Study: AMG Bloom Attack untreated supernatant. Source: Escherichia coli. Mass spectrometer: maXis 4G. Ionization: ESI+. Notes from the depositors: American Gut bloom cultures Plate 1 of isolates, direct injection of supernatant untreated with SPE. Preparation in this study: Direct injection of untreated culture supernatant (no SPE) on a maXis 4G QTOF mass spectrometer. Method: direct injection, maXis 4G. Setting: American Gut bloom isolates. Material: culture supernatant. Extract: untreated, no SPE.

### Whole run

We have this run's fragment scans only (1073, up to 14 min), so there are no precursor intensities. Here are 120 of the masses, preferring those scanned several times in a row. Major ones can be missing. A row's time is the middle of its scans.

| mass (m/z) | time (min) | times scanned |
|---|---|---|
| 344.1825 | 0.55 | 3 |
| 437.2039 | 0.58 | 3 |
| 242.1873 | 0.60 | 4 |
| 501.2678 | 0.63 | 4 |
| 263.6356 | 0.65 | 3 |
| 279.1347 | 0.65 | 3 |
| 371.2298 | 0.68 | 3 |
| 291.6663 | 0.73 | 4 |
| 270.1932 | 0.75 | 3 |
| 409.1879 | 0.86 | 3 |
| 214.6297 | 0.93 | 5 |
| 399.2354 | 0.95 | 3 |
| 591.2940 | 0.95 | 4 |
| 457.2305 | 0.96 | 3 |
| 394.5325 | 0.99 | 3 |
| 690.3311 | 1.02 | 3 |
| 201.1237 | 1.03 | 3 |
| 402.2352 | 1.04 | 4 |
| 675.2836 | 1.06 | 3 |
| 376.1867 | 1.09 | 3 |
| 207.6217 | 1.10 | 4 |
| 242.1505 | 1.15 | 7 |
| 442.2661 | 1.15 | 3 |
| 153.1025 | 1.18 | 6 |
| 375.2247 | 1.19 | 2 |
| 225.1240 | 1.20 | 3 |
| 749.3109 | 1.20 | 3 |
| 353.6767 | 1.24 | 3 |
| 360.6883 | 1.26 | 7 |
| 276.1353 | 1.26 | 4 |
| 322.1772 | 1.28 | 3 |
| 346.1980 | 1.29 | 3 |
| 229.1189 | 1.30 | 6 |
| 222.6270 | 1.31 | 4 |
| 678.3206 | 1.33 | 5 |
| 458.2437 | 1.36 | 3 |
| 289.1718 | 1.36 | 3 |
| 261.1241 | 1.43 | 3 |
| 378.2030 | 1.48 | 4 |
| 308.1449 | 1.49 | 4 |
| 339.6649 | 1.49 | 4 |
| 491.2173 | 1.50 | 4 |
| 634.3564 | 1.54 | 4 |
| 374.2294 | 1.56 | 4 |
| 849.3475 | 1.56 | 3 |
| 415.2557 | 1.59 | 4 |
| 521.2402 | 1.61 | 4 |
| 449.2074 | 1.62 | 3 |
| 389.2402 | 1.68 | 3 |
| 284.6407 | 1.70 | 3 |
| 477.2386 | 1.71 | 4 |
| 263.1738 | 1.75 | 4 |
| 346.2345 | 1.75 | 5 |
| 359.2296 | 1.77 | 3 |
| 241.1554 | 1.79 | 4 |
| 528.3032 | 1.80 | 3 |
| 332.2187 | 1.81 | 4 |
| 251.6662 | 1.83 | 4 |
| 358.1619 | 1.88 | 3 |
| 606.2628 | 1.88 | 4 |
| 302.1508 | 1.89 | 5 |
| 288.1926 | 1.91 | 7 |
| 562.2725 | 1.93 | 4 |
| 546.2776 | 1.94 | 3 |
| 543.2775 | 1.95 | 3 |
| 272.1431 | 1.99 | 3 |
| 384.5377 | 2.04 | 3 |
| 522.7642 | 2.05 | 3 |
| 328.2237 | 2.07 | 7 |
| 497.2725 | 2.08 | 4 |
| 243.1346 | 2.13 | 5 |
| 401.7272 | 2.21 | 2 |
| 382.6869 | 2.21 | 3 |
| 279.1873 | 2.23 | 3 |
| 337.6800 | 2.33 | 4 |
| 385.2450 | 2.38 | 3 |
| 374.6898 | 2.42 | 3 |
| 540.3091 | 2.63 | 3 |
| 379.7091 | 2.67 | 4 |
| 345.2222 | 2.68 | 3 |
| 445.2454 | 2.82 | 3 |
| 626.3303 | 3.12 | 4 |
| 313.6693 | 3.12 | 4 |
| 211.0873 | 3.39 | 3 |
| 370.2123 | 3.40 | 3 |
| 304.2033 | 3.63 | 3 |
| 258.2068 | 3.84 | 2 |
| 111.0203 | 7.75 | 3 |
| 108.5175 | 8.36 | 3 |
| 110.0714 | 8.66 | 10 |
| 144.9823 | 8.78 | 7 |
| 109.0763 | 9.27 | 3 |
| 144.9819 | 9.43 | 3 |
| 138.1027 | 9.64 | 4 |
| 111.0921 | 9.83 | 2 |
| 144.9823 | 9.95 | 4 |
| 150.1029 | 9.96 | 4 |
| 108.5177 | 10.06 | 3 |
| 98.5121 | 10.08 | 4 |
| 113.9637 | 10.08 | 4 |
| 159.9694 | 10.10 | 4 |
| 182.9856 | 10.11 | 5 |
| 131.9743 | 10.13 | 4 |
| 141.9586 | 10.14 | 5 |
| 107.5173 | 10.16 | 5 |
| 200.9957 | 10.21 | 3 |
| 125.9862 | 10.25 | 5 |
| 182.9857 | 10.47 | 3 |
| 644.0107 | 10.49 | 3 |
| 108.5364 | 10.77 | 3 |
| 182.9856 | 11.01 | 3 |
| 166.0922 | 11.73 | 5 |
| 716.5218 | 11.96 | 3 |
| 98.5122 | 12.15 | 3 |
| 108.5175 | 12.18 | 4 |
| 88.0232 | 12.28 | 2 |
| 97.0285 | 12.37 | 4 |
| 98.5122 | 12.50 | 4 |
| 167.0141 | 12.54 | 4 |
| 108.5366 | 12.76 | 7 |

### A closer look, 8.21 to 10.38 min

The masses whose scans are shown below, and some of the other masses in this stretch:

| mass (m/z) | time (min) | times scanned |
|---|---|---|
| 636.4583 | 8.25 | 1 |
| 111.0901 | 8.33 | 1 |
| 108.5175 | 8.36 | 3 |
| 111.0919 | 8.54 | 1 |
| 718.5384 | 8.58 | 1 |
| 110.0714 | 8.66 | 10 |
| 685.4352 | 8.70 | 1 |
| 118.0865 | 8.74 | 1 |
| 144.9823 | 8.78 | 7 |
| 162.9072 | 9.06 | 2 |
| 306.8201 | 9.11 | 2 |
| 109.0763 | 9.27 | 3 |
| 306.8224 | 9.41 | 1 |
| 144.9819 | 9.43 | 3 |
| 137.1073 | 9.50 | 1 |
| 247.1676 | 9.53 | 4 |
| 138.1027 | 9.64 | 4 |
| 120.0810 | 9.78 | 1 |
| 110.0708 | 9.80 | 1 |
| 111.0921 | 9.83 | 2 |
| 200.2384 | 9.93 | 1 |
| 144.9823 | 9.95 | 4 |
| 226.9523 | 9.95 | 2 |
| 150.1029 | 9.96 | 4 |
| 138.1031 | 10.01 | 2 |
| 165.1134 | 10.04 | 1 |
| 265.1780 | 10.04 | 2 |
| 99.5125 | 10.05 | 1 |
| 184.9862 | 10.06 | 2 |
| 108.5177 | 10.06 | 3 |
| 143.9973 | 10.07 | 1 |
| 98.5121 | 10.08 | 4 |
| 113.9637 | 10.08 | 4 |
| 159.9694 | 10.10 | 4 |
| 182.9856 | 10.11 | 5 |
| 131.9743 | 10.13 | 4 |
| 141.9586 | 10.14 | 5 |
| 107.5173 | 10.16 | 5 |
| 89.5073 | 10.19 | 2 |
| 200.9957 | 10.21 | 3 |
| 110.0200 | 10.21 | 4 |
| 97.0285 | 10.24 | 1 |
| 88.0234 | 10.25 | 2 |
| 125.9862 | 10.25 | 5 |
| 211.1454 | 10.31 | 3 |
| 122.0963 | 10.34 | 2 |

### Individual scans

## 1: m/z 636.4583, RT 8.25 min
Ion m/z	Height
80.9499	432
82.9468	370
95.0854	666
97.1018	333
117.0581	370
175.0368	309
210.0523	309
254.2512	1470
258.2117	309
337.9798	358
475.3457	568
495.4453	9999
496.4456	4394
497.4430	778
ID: Fragments are those of a phosphatidylethanolamine. Mass fits PE 28:0, C33H66NO8P, as [M+H]+.
Fragment ions:
  95.0854 C7H11+

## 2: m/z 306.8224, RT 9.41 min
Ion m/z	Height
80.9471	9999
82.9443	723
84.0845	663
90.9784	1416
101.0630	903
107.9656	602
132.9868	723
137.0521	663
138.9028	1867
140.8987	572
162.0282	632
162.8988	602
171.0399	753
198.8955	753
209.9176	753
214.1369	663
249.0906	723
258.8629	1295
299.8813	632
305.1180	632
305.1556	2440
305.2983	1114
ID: Reads as inorganic or metal-containing ion. This scan alone may not settle the call.

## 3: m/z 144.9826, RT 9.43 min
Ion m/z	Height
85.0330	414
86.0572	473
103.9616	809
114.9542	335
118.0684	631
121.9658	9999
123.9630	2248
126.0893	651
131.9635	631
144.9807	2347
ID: Reads as inorganic or metal-containing ion.

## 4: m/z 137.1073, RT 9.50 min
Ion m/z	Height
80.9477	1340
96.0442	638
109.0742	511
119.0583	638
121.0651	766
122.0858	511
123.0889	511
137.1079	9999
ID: C8H13N2+; most likely C8H12N2 as [M+H]+. No structure assigned.

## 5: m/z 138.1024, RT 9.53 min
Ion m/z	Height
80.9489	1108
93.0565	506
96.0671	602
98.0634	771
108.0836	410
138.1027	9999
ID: Tentative composition C7H12N3+.

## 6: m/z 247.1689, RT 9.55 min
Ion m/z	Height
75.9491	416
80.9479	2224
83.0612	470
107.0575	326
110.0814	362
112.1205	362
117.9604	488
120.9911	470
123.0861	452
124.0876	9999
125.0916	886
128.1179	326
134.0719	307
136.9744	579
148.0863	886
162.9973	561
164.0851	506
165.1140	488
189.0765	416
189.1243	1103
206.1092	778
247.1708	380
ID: Tentative composition C12H19N6+. This scan alone may not settle the call.
Fragment ions:
  165.1140 C8H13N4+ (loss of C4H6N2)
  148.0863 C8H10N3+ (loss of C4H9N3)
  124.0876 C6H10N3+
  83.0612 C4H7N2+

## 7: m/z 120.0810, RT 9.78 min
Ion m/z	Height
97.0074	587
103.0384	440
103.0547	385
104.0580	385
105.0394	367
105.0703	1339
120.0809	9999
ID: The ion is C8H10N+.

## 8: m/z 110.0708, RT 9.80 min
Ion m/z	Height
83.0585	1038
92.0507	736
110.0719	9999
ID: Tentative composition C5H8N3+. This scan alone may not settle the call.

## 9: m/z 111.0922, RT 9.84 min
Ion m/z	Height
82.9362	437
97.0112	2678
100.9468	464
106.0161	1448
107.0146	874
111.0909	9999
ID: Tentative composition C6H11N2+.

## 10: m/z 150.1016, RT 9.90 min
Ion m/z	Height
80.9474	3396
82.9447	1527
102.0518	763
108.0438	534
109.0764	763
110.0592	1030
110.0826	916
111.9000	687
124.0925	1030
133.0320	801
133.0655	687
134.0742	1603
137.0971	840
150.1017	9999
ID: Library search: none. No formula scored well. Fragments with one fitting formula: 109.0764 C6H9N2+.

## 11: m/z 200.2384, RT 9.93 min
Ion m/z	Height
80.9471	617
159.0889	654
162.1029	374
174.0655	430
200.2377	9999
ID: Tentative composition C13H30N+.

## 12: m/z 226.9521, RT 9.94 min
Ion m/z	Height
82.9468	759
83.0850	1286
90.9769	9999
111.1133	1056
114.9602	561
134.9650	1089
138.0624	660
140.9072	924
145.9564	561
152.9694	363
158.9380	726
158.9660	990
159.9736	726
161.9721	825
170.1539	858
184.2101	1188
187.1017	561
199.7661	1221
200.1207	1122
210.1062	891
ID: Reads as salt cluster ion. This scan alone may not settle the call.

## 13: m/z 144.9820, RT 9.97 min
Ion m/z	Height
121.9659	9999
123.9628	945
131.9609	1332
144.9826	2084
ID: Reads as inorganic or metal-containing ion.

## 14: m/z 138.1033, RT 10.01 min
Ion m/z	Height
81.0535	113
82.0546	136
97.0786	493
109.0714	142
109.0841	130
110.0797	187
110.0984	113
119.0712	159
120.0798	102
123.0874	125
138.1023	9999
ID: The ion is C7H12N3+. This scan alone may not settle the call.

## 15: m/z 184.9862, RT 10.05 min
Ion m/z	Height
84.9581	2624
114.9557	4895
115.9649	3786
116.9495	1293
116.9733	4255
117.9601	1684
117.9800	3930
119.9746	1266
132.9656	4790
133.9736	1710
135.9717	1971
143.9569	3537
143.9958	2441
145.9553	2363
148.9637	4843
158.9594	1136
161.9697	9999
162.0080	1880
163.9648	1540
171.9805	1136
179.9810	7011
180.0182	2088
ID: Reads as inorganic or metal-containing ion.

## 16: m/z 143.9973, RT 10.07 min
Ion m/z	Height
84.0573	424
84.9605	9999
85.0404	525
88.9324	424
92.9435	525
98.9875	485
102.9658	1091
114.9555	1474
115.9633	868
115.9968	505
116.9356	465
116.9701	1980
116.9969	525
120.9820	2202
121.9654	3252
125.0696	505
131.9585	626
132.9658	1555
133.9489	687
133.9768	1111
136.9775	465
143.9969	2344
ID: Reads as inorganic or metal-containing ion. This scan alone may not settle the call.

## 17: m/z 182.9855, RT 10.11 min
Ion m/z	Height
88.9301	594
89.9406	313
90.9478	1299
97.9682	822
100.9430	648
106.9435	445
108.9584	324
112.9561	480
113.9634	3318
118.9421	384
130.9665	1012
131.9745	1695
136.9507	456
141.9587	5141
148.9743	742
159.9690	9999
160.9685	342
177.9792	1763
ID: Reads as inorganic or metal-containing ion.

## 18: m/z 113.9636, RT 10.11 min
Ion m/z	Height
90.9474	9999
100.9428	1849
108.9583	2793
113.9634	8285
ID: Reads as inorganic or metal-containing ion.

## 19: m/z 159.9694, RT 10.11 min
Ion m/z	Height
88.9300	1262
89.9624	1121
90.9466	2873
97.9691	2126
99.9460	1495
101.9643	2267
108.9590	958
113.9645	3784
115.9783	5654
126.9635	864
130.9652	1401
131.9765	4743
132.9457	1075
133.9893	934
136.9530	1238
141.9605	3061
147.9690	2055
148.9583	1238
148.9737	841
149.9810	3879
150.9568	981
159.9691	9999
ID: Tentative composition C4H2NO4S+. This scan alone may not settle the call.

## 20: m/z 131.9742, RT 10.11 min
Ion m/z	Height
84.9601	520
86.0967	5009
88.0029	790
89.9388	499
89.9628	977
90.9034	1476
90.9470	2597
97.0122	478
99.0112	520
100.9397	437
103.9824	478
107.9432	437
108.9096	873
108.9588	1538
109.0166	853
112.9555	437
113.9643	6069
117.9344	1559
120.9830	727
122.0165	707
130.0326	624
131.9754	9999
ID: Reads as iron adduct ion (FeC2H6NO2+). This scan alone may not settle the call.

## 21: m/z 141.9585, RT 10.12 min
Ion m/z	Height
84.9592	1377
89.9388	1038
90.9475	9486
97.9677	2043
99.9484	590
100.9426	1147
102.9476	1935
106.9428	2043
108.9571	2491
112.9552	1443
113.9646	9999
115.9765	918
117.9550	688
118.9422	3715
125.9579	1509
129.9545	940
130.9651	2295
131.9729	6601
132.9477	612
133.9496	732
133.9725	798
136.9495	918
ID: Reads as inorganic or metal-containing ion.

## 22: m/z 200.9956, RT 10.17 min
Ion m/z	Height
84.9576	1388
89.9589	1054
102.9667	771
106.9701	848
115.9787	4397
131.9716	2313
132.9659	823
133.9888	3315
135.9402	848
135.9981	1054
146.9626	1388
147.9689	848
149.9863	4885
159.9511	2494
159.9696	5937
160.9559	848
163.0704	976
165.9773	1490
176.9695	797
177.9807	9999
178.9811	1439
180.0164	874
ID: Reads as inorganic or metal-containing ion.

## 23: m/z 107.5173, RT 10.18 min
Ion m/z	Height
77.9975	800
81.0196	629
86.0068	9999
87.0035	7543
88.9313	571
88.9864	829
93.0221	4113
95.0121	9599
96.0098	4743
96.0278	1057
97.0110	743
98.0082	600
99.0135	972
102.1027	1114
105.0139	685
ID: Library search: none. No formula scored well.

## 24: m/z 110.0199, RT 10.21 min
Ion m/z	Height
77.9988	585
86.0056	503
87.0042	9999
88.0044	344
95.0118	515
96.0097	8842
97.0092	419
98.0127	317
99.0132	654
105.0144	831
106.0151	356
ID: Reads as inorganic or metal-containing ion. This scan alone may not settle the call.

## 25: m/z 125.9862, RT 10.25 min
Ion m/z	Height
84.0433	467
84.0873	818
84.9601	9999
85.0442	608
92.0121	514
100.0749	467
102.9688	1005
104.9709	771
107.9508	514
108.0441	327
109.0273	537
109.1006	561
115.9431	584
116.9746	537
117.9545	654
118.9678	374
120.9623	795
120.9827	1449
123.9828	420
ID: Reads as calcium adduct ion (CaC3H4NO2+).

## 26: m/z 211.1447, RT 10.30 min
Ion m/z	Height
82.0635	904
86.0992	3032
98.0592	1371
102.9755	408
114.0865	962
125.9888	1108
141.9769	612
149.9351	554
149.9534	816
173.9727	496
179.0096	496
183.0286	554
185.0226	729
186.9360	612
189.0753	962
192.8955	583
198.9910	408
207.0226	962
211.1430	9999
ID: C11H19N2O2+; most likely C11H18N2O2 as [M+H]+. No structure assigned.

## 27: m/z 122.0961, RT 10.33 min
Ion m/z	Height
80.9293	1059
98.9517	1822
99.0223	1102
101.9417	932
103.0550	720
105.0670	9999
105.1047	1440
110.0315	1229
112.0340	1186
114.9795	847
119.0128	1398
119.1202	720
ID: The ion is C8H12N+. This scan alone may not settle the call.

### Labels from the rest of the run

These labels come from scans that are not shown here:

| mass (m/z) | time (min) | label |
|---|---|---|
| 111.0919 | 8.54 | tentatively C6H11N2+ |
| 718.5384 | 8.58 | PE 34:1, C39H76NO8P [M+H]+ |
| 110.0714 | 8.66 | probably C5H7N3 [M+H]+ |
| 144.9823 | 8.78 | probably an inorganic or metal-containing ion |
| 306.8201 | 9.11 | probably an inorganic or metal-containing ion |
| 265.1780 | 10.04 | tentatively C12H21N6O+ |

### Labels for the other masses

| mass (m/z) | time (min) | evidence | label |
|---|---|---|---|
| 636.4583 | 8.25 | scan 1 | PE 28:0, C33H66NO8P [M+H]+ |
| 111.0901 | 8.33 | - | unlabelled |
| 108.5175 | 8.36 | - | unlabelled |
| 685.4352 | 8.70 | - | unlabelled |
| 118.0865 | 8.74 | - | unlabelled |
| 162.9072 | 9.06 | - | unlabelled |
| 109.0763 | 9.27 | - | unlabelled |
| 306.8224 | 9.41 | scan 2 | probably an inorganic or metal-containing ion |
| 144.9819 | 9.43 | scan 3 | probably an inorganic or metal-containing ion |
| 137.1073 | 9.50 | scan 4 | probably C8H12N2 [M+H]+ |
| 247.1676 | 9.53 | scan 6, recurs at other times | tentatively C12H19N6+ (perhaps background, or a peak's tail) |
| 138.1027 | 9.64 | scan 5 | tentatively C7H12N3+ |
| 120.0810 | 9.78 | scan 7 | probably C8H10N+ |
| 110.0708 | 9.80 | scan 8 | tentatively C5H8N3+ |
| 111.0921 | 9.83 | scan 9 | tentatively C6H11N2+ |
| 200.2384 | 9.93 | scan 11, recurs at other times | tentatively C13H30N+ (perhaps background, or a peak's tail) |
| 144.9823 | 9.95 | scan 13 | probably an inorganic or metal-containing ion |
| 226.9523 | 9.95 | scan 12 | probably a salt cluster ion |
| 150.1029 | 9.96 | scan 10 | unlabelled |
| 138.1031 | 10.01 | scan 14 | probably C7H12N3+ |
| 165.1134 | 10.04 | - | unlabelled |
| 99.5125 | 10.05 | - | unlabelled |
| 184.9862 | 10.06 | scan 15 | probably an inorganic or metal-containing ion |
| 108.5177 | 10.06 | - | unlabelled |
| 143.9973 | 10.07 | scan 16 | probably an inorganic or metal-containing ion |
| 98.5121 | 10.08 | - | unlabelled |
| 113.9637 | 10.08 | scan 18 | probably an inorganic or metal-containing ion |
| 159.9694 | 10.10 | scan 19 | tentatively C4H2NO4S+ |
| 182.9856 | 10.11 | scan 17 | probably an inorganic or metal-containing ion |
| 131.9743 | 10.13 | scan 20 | probably an iron adduct ion |
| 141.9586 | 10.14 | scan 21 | probably an inorganic or metal-containing ion |
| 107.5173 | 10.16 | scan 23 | unlabelled |
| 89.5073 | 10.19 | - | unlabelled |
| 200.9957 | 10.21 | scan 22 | probably an inorganic or metal-containing ion |
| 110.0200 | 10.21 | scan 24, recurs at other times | probably an inorganic or metal-containing ion (perhaps background, or a peak's tail) |
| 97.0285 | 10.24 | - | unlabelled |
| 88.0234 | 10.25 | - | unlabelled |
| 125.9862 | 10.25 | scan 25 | probably a calcium adduct ion |
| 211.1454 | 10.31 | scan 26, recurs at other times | probably C11H18N2O2 [M+H]+ (perhaps background, or a peak's tail) |
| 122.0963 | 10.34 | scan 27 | probably C8H12N+ |